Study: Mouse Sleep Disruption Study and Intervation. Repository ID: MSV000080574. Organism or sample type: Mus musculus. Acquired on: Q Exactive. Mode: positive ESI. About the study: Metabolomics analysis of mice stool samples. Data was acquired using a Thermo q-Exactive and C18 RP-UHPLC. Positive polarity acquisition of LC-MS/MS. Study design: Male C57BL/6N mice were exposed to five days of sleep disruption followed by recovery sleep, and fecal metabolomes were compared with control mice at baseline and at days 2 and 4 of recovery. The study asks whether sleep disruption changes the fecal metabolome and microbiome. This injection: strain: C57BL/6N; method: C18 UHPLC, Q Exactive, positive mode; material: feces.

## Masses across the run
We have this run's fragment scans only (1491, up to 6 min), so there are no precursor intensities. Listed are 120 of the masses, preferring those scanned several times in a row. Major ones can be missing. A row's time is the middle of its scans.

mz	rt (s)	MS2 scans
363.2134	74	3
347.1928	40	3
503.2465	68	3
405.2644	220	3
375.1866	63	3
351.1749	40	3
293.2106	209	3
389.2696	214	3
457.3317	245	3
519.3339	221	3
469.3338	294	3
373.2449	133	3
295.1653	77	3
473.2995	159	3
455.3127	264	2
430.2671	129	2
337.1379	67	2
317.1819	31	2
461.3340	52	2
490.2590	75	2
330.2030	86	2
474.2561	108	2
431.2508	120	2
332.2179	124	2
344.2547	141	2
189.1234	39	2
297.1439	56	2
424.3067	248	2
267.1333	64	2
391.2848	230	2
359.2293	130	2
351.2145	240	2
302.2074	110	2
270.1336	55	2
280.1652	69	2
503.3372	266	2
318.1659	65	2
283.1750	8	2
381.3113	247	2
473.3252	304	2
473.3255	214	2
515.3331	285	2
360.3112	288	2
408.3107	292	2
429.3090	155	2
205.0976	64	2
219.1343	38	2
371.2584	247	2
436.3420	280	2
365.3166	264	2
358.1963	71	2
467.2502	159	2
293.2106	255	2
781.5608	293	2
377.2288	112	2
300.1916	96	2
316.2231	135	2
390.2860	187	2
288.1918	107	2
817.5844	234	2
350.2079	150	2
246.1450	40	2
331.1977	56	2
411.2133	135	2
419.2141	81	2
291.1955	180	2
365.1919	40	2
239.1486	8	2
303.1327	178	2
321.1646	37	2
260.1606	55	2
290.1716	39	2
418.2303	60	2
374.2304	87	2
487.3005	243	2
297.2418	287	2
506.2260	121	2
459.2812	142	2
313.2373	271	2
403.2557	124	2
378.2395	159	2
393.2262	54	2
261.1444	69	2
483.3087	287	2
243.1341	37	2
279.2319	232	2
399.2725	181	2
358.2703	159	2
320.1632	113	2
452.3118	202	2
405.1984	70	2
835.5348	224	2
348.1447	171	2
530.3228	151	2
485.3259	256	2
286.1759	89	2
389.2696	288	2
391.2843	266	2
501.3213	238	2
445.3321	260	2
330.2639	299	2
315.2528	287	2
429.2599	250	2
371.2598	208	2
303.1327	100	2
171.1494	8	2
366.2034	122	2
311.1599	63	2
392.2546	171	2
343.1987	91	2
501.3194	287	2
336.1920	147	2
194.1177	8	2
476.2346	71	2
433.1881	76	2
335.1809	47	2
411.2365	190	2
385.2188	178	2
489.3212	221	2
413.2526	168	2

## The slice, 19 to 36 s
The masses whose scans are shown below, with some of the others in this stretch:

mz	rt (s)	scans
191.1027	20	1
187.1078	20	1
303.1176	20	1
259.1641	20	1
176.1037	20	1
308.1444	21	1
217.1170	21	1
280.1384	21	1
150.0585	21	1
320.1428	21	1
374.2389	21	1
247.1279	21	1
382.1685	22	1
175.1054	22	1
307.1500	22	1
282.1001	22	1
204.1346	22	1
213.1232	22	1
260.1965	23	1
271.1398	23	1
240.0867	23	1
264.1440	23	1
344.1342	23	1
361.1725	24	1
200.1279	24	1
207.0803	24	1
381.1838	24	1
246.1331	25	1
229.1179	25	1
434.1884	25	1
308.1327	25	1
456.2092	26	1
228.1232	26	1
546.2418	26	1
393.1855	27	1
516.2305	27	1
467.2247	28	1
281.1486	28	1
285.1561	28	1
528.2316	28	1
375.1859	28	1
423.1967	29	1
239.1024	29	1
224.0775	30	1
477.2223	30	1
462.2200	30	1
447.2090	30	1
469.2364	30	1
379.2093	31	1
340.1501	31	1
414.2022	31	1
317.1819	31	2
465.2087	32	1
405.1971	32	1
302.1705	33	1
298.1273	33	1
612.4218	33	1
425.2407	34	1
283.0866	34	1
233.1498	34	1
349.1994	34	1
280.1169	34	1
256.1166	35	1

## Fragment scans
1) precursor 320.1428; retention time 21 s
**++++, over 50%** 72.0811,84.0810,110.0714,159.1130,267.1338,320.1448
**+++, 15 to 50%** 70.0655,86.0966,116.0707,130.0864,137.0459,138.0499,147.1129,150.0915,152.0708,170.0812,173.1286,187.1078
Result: Low-mass fragments fit 159.1130 C7H15N2O2+, 152.0708 C8H10NO2+, 150.0915 C9H12NO+, 147.1129 C6H15N2O2+, 116.0707 C5H10NO2+, 86.0966 C5H12N+, 84.0810 C5H10N+, 72.0811 C4H10N+, 70.0655 C4H8N+. Tentative formulas, best first: C16H22N3O2S+ 0.25.

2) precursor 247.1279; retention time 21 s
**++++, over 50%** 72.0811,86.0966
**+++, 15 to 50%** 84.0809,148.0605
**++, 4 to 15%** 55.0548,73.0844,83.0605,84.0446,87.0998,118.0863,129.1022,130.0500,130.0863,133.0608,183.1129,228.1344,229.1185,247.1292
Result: Ion C10H19N2O5+, likely [M+H]+ of C10H18N2O5; structure open. Class: Carboxylic acids and derivatives.
Peaks: 55.0548: C4H7+; 72.0811: C4H10N+; 83.0605: C4H7N2+; 84.0446: C4H6NO+; 84.0809: C5H10N+; 86.0966: C5H12N+; 118.0863: C5H12NO2+; 129.1022: C6H13N2O+; 130.0500: C5H8NO3+; 133.0608: C4H9N2O3+; 148.0605: C5H10NO4+ (C5H9NO lost); 183.1129: C9H15N2O2+ (CH2O2 + H2O lost); 229.1185: C10H17N2O4+ (H2O lost); 247.1292: precursor

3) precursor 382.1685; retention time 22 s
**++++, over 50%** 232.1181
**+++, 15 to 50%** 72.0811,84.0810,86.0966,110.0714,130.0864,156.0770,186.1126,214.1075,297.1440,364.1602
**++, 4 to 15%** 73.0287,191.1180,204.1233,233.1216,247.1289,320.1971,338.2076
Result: Ion C15H28NO10+, likely [M+H]+ of C15H27NO10; structure open. Class: Carboxylic acids and derivatives.
Peaks: 72.0811: C4H10N+; 73.0287: C3H5O2+; 84.0810: C5H10N+; 86.0966: C5H12N+; 186.1126: C9H16NO3+; 204.1233: C9H18NO4+; 214.1075: C10H16NO4+; 232.1181: C10H18NO5+; 364.1602: C15H26NO9+ (H2O lost)

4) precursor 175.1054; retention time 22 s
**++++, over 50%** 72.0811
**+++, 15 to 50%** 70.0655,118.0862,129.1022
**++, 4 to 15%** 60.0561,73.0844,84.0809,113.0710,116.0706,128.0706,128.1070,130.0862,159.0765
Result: No annotation.

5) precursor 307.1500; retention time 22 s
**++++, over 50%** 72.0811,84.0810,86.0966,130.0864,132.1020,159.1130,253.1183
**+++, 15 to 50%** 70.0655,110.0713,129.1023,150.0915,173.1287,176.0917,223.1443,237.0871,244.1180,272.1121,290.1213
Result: Ion C12H23N2O7+, likely [M+H]+ of C12H22N2O7; structure open. This scan alone may not settle the call.
Peaks: 70.0655: C4H8N+; 72.0811: C4H10N+; 84.0810: C5H10N+; 86.0966: C5H12N+; 129.1023: C6H13N2O+; 132.1020: C6H14NO2+; 150.0915: C9H12NO+; 159.1130: C7H15N2O2+; 173.1287: C8H17N2O2+; 176.0917: C7H14NO4+; 237.0871: C11H13N2O4+; 244.1180: C11H18NO5+ (CH5NO2 lost); 253.1183: C12H17N2O4+ (3 H2O lost); 272.1121: C12H18NO6+ (H2O + NH3 lost)

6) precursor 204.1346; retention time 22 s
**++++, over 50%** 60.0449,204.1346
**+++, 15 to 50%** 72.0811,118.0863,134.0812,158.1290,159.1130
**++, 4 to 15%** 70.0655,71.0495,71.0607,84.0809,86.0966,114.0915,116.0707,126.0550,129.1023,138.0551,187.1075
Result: Ion C8H18N3O3+, likely [M+H]+ of C8H17N3O3; structure open.
Peaks: 60.0449: C2H6NO+; 70.0655: C4H8N+; 71.0495: C4H7O+; 71.0607: C3H7N2+; 72.0811: C4H10N+; 84.0809: C5H10N+; 86.0966: C5H12N+; 114.0915: C6H12NO+ (C2H6N2O2 lost); 116.0707: C5H10NO2+ (C3H8N2O lost); 118.0863: C5H12NO2+ (C3H6N2O lost); 126.0550: C6H8NO2+; 129.1023: C6H13N2O+ (C2H5NO2 lost); 134.0812: C5H12NO3+ (C3H6N2 lost); 158.1290: C7H16N3O+ (CH2O2 lost); 159.1130: C7H15N2O2+ (CH3NO lost); 187.1075: C8H15N2O3+ (NH3 lost); 204.1346: precursor

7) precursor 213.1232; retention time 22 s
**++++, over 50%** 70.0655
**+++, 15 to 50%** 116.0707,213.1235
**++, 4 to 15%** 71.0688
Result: Composition C10H17N2O3+; not identified further. Class: Carboxylic acids and derivatives.
Peaks: 70.0655: C4H8N+; 116.0707: C5H10NO2+ (C5H7NO lost); 213.1235: precursor

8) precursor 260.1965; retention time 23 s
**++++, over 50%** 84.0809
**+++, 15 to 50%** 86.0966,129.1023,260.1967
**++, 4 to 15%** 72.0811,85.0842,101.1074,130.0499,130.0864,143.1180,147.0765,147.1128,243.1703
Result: Composition C12H26N3O3+; not identified further. Class: Carboxylic acids and derivatives.
Peaks: 72.0811: C4H10N+; 84.0809: C5H10N+; 86.0966: C5H12N+; 101.1074: C5H13N2+; 129.1023: C6H13N2O+; 130.0499: C5H8NO3+; 143.1180: C7H15N2O+; 147.0765: C5H11N2O3+; 147.1128: C6H15N2O2+; 243.1703: C12H23N2O3+ (NH3 lost); 260.1967: precursor

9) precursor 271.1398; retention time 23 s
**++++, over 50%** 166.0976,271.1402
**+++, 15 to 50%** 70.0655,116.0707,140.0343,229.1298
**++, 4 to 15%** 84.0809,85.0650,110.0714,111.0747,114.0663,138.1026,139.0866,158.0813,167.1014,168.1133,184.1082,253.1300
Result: [M+H]+ of C11H18N4O4; best candidate, uncertain: CC(=O)NC(CCCNc1nc(O)c(C)[nH]1)C(=O)O. Class: Carboxylic acids and derivatives.
Ranked candidates for C11H18N4O4 [M+H]+: CC(=O)NC(CCCNc1nc(O)c(C)[nH]1)C(=O)O: 66%; none of these: 34%
Peaks: 70.0655: C4H8N+; 84.0809: C5H10N+; 85.0650: C5H9O+; 110.0714: C5H8N3+; 114.0663: C4H8N3O+; 116.0707: C5H10NO2+; 138.1026: C7H12N3+; 139.0866: C7H11N2O+; 140.0343: C6H6NO3+; 158.0813: C7H12NO3+; 166.0976: C8H12N3O+; 168.1133: C8H14N3O+; 184.1082: C8H14N3O2+ (C3H5NO2 lost); 229.1298: C9H17N4O3+ (C2H2O lost); 253.1300: C11H17N4O3+ (H2O lost); 271.1402: precursor

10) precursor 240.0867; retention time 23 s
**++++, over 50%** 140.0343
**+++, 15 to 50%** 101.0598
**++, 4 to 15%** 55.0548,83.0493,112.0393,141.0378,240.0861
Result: Ion C11H14NO5+, likely [M+H]+ of C11H13NO5; structure open. Class: Pyridines and derivatives.
Peaks: 55.0548: C4H7+; 83.0493: C5H7O+; 101.0598: C5H9O2+; 112.0393: C5H6NO2+; 140.0343: C6H6NO3+; 240.0861: precursor

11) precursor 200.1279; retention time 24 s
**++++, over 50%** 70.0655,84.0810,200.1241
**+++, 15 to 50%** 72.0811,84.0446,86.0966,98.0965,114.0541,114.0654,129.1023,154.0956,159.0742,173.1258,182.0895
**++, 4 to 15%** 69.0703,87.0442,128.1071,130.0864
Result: Tentative formulas, best first: C10H18NO3+ 0.89. The first would be C10H17NO3 as [M+H]+. If C10H18NO3+: peaks explained: 128.1071 C7H14NO+, 114.0541 C5H8NO2+, 98.0965 C6H12N+, 87.0442 C4H7O2+, 86.0966 C5H12N+, 84.0810 C5H10N+, 84.0446 C4H6NO+, 72.0811 C4H10N+, 70.0655 C4H8N+, 69.0703 C5H9+.

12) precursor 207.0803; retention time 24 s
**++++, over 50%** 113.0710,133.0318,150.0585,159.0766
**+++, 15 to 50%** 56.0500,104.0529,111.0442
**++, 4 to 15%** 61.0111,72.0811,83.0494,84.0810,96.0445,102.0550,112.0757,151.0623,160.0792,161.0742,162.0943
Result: Putatively Glycyl-dl-methionine (C7H14N2O3S, [M+H]+): CSCCC(NC(=O)CN)C(=O)O. Class: Organic acids and derivatives / Carboxylic acids and derivatives.
Peaks: 56.0500: C3H6N+; 61.0111: C2H5S+; 72.0811: C4H10N+; 83.0494: C5H7O+; 84.0810: C5H10N+; 96.0445: C5H6NO+; 102.0550: C4H8NO2+; 104.0529: C4H10NS+; 111.0442: C6H7O2+; 112.0757: C6H10NO+ (CH5NO2S lost); 113.0710: C5H9N2O+ (C2H6O2S lost); 133.0318: C5H9O2S+ (C2H6N2O lost); 150.0585: C5H12NO2S+ (C2H3NO lost); 159.0766: C6H11N2O3+ (CH4S lost); 161.0742: C6H13N2OS+ (CH2O2 lost)

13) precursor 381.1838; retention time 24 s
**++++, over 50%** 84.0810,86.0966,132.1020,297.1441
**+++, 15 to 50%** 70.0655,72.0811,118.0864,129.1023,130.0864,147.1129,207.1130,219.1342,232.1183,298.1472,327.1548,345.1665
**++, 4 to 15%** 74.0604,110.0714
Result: Ion C15H29N2O9+, likely [M+H]+ of C15H28N2O9; structure open.
Peaks: 70.0655: C4H8N+; 72.0811: C4H10N+; 74.0604: C3H8NO+; 84.0810: C5H10N+; 86.0966: C5H12N+; 118.0864: C5H12NO2+; 129.1023: C6H13N2O+; 132.1020: C6H14NO2+; 147.1129: C6H15N2O2+; 207.1130: C11H15N2O2+; 219.1342: C9H19N2O4+; 232.1183: C10H18NO5+; 297.1441: C14H21N2O5+; 327.1548: C15H23N2O6+ (3 H2O lost); 345.1665: C15H25N2O7+ (2 H2O lost)

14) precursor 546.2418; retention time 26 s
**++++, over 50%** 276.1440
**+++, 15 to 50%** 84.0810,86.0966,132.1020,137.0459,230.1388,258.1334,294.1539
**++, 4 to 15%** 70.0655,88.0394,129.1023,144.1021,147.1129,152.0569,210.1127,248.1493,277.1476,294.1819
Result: Low-mass fragments fit 147.1129 C6H15N2O2+, 88.0394 C3H6NO2+, 86.0966 C5H12N+, 84.0810 C5H10N+, 70.0655 C4H8N+.

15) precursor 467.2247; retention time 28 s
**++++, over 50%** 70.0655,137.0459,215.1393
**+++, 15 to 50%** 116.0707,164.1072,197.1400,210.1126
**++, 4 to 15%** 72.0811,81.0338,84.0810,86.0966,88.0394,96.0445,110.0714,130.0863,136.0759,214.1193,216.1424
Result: Low-mass fragments fit 164.1072 C10H14NO+, 136.0759 C8H10NO+, 116.0707 C5H10NO2+, 86.0966 C5H12N+, 84.0810 C5H10N+, 81.0338 C5H5O+, 72.0811 C4H10N+, 70.0655 C4H8N+.

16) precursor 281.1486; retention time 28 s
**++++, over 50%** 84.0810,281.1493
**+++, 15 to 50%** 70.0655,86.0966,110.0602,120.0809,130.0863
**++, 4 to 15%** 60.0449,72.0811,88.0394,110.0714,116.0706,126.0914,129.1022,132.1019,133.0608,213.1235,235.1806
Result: Best ion formula, uncertain: C14H21N2O4+. This scan alone may not settle the call.
Peaks: 60.0449: C2H6NO+; 70.0655: C4H8N+; 72.0811: C4H10N+; 84.0810: C5H10N+; 86.0966: C5H12N+; 88.0394: C3H6NO2+; 110.0602: C6H8NO+; 116.0706: C5H10NO2+; 126.0914: C7H12NO+; 129.1022: C6H13N2O+; 132.1019: C6H14NO2+; 133.0608: C4H9N2O3+; 213.1235: C10H17N2O3+ (C4H4O lost); 281.1493: precursor

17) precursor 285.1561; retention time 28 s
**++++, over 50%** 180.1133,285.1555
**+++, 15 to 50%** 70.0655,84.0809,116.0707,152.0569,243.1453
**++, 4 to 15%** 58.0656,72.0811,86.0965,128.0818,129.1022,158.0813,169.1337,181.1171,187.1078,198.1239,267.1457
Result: Ion C12H21N4O4+, likely [M+H]+ of C12H20N4O4; structure open. Class: Carboxylic acids and derivatives.
Ranked candidates for C12H20N4O4 [M+H]+: CC(=O)NC(CCCN=C1NC(=O)C(C)N1C)C(=O)O (in silico): 13%; none of these: 87%
Peaks: 58.0656: C3H8N+; 70.0655: C4H8N+; 72.0811: C4H10N+; 84.0809: C5H10N+; 86.0965: C5H12N+; 116.0707: C5H10NO2+; 128.0818: C5H10N3O+; 129.1022: C6H13N2O+; 158.0813: C7H12NO3+; 169.1337: C9H17N2O+; 180.1133: C9H14N3O+; 187.1078: C8H15N2O3+ (C4H6N2O lost); 198.1239: C9H16N3O2+ (C3H5NO2 lost); 243.1453: C10H19N4O3+ (C2H2O lost); 267.1457: C12H19N4O3+ (H2O lost); 285.1555: precursor

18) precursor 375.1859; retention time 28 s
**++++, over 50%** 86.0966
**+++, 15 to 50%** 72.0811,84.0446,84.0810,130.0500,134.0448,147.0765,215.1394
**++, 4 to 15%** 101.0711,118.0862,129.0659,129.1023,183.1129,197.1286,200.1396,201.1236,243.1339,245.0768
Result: Tentatively Leu-Asp-Gln, CC(C)CC(N)C(=O)NC(CC(=O)O)C(=O)NC(CCC(N)=O)C(=O)O or a related isomer (C15H26N4O7, [M+H]+). Class: Polypeptides.
Ranked candidates for C15H26N4O7 [M+H]+: Leu-Asp-Gln, CC(C)CC(N)C(=O)NC(CC(=O)O)C(=O)NC(CCC(N)=O)C(=O)O: 16%; none of these: 84%
Peaks: 72.0811: C4H10N+; 84.0446: C4H6NO+; 84.0810: C5H10N+; 86.0966: C5H12N+; 101.0711: C4H9N2O+; 118.0862: C5H12NO2+; 129.0659: C5H9N2O2+; 129.1023: C6H13N2O+; 130.0500: C5H8NO3+; 134.0448: C4H8NO4+; 147.0765: C5H11N2O3+; 183.1129: C9H15N2O2+; 197.1286: C10H17N2O2+; 200.1396: C9H18N3O2+; 201.1236: C9H17N2O3+; 215.1394: C10H19N2O3+; 243.1339: C11H19N2O4+; 245.0768: C9H13N2O6+

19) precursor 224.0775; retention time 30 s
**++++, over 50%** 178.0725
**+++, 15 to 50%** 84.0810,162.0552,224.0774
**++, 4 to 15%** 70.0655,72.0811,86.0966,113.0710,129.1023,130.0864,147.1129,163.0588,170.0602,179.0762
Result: Best ion formula, uncertain: C8H10N5O3+. The call may need more than this one scan.
Ranked candidates for C8H9N5O3 [M+H]+: 2-[(6-oxo-1,7-dihydropurin-2-yl)amino]propanoic acid, CC(Nc1nc2nc[nH]c2c(=O)[nH]1)C(=O)O: 14%; none of these: 86%
Peaks: 70.0655: C4H8N+; 84.0810: C5H10N+; 113.0710: C5H9N2O+; 178.0725: C7H8N5O+ (CH2O2 lost); 224.0774: precursor

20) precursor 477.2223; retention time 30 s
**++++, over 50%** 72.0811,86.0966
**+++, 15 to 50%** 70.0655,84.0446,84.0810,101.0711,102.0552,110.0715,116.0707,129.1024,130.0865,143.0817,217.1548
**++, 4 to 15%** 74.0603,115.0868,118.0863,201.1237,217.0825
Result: Best ion formula, uncertain: C22H34N2NaO8+. Another ion of the same compound would help confirm this.
Peaks: 70.0655: C4H8N+; 72.0811: C4H10N+; 74.0603: C3H8NO+; 84.0446: C4H6NO+; 84.0810: C5H10N+; 86.0966: C5H12N+; 101.0711: C4H9N2O+; 102.0552: C4H8NO2+; 115.0868: C5H11N2O+; 116.0707: C5H10NO2+; 118.0863: C5H12NO2+; 129.1024: C6H13N2O+; 143.0817: C6H11N2O2+; 201.1237: C9H17N2O3+; 217.1548: C10H21N2O3+

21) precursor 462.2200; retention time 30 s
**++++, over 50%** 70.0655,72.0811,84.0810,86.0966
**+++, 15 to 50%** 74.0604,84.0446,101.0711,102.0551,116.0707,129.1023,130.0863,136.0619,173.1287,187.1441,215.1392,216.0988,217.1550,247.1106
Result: Best ion formula, uncertain: C18H32N5O9+.
Peaks: 70.0655: C4H8N+; 72.0811: C4H10N+; 74.0604: C3H8NO+; 84.0446: C4H6NO+; 84.0810: C5H10N+; 86.0966: C5H12N+; 101.0711: C4H9N2O+; 102.0551: C4H8NO2+; 116.0707: C5H10NO2+; 129.1023: C6H13N2O+; 136.0619: C5H6N5+; 173.1287: C8H17N2O2+; 187.1441: C9H19N2O2+; 215.1392: C10H19N2O3+; 216.0988: C8H14N3O4+; 217.1550: C10H21N2O3+

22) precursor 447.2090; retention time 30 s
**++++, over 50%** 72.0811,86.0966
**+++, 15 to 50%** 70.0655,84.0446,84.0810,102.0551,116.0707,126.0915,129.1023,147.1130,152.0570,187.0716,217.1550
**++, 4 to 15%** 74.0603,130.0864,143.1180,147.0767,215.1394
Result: Ion C18H31N4O9+, likely [M+H]+ of C18H30N4O9; structure open. Class: Polypeptides.
Peaks: 70.0655: C4H8N+; 72.0811: C4H10N+; 74.0603: C3H8NO+; 84.0446: C4H6NO+; 84.0810: C5H10N+; 86.0966: C5H12N+; 102.0551: C4H8NO2+; 116.0707: C5H10NO2+; 126.0915: C7H12NO+; 129.1023: C6H13N2O+; 143.1180: C7H15N2O+; 147.0767: C5H11N2O3+; 147.1130: C6H15N2O2+; 187.0716: C7H11N2O4+; 215.1394: C10H19N2O3+; 217.1550: C10H21N2O3+

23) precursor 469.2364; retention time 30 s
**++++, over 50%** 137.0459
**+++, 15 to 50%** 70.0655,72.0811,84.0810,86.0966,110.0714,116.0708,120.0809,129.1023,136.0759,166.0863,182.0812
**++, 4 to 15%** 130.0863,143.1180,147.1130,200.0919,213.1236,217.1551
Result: Low-mass fragments fit 147.1130 C6H15N2O2+, 136.0759 C8H10NO+, 116.0708 C5H10NO2+, 86.0966 C5H12N+, 84.0810 C5H10N+, 72.0811 C4H10N+, 70.0655 C4H8N+.

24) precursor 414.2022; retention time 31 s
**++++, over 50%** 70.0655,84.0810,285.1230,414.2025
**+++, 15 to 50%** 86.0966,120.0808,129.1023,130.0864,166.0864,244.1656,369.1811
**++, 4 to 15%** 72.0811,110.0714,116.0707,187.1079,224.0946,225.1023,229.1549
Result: Neutral losses: CH3NO to 369.1811. Tentative formulas, best first: C22H28N3O5+ 0.57. The first would be C22H27N3O5 as [M+H]+. If C22H28N3O5+: peaks explained: 369.1811 C21H25N2O4+, 285.1230 C16H17N2O3+, 244.1656 C11H22N3O3+, 229.1549 C11H21N2O3+, 225.1023 C14H13N2O+, 187.1079 C8H15N2O3+, 166.0864 C9H12NO2+, 129.1023 C6H13N2O+, 116.0707 C5H10NO2+, 110.0714 C5H8N3+, 86.0966 C5H12N+, 84.0810 C5H10N+, 72.0811 C4H10N+, 70.0655 C4H8N+.

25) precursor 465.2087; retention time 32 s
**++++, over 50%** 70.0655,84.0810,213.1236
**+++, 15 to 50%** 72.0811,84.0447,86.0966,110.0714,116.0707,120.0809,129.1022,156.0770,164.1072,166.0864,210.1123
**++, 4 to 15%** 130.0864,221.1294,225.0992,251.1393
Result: Low-mass fragments fit 116.0707 C5H10NO2+, 86.0966 C5H12N+, 84.0810 C5H10N+, 84.0447 C4H6NO+, 72.0811 C4H10N+, 70.0655 C4H8N+.

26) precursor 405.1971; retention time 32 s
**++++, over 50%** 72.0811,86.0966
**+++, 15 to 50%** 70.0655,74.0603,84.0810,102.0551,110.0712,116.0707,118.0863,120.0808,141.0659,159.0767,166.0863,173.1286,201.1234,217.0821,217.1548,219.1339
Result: Ion C16H29N4O8+, likely [M+H]+ of C16H28N4O8; structure open. Class: Polypeptides.
Peaks: 70.0655: C4H8N+; 72.0811: C4H10N+; 74.0603: C3H8NO+; 84.0810: C5H10N+; 86.0966: C5H12N+; 102.0551: C4H8NO2+; 110.0712: C5H8N3+; 116.0707: C5H10NO2+; 118.0863: C5H12NO2+; 141.0659: C6H9N2O2+; 159.0767: C6H11N2O3+; 166.0863: C9H12NO2+; 173.1286: C8H17N2O2+; 201.1234: C9H17N2O3+; 217.0821: C8H13N2O5+; 217.1548: C10H21N2O3+; 219.1339: C9H19N2O4+

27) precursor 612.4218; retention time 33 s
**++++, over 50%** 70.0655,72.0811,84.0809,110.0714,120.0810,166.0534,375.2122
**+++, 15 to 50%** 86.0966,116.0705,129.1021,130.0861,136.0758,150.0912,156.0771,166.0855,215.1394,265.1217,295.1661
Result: Low-mass fragments fit 136.0758 C8H10NO+, 116.0705 C5H10NO2+, 86.0966 C5H12N+, 84.0809 C5H10N+, 72.0811 C4H10N+, 70.0655 C4H8N+.

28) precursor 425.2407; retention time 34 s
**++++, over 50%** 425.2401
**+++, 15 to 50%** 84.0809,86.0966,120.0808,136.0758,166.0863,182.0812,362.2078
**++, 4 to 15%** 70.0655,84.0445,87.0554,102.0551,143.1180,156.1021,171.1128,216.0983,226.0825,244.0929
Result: Low-mass fragments fit 156.1021 C8H14NO2+, 102.0551 C4H8NO2+, 87.0554 C3H7N2O+, 86.0966 C5H12N+, 84.0809 C5H10N+, 84.0445 C4H6NO+, 70.0655 C4H8N+. Tentative formulas, best first: C20H33N4O6+ 0.30.

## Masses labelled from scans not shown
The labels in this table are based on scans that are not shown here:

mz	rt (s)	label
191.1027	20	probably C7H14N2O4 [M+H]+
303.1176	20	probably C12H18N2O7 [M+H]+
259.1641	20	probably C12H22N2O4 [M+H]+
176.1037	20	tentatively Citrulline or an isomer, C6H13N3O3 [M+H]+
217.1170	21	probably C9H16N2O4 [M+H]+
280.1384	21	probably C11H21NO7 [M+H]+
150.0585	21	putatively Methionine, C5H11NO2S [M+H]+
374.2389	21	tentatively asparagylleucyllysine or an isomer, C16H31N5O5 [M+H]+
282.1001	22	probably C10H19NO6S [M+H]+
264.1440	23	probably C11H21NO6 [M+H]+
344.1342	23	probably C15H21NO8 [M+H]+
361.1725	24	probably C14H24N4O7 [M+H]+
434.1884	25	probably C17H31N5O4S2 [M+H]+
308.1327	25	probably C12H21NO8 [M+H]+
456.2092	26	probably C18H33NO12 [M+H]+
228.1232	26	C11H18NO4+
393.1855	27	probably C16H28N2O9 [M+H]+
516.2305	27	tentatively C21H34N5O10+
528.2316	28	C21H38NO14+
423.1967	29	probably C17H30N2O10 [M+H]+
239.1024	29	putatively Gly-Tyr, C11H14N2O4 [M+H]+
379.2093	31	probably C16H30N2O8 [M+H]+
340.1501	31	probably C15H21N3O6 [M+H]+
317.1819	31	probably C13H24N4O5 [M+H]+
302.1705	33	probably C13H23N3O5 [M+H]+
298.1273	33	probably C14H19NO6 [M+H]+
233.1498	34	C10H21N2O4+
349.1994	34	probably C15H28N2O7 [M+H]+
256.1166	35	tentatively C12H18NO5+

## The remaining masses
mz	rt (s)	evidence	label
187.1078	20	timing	probably [M+H-NH3]+ of the molecule that gives 204.1346 (C8H17N3O3)
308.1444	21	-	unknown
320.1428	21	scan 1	unknown
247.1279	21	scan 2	probably C10H18N2O5 [M+H]+
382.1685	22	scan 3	probably C15H27NO10 [M+H]+
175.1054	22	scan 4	unknown
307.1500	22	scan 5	probably C12H22N2O7 [M+H]+
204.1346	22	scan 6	probably C8H17N3O3 [M+H]+
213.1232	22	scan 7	C10H17N2O3+
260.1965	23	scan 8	C12H26N3O3+
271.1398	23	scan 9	tentatively CC(=O)NC(CCCNc1nc(O)c(C)[nH]1)C(=O)O, C11H18N4O4 [M+H]+
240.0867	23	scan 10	probably C11H13NO5 [M+H]+
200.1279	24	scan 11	unknown
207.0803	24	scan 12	putatively Glycyl-dl-methionine, C7H14N2O3S [M+H]+
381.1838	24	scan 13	probably C15H28N2O9 [M+H]+
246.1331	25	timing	probably [M+H-H2O]+ of the molecule that gives 264.1440 (C11H21NO6)
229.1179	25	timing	probably [M+H-H2O]+ of the molecule that gives 247.1279 (C10H18N2O5)
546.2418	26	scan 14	unknown
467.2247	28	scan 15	unknown
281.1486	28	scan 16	tentatively C14H21N2O4+
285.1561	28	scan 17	probably C12H20N4O4 [M+H]+
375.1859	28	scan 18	tentatively Leu-Asp-Gln or an isomer, C15H26N4O7 [M+H]+
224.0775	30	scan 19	tentatively C8H10N5O3+
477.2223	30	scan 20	tentatively C22H34N2NaO8+
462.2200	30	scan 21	tentatively C18H32N5O9+
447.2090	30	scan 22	probably C18H30N4O9 [M+H]+
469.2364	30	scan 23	unknown
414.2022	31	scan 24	unknown
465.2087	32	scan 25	unknown
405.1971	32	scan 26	probably C16H28N4O8 [M+H]+
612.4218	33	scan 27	unknown
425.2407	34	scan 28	unknown
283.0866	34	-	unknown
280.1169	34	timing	probably [M+H-H2O]+ of the molecule that gives 298.1273 (C14H19NO6)

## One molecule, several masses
- At 21 s, 2 masses probably come from one molecule, C10H18N2O5: 247.1279 [M+H]+ and 229.1179 [M+H-H2O]+.
- At 22 s, 2 masses probably come from one molecule, C8H17N3O3: 204.1346 [M+H]+ and 187.1078 [M+H-NH3]+.
- At 23 s, 2 masses probably come from one molecule, C11H21NO6: 264.1440 [M+H]+ and 246.1331 [M+H-H2O]+.
- At 33 s, 2 masses probably come from one molecule, C14H19NO6: 298.1273 [M+H]+ and 280.1169 [M+H-H2O]+.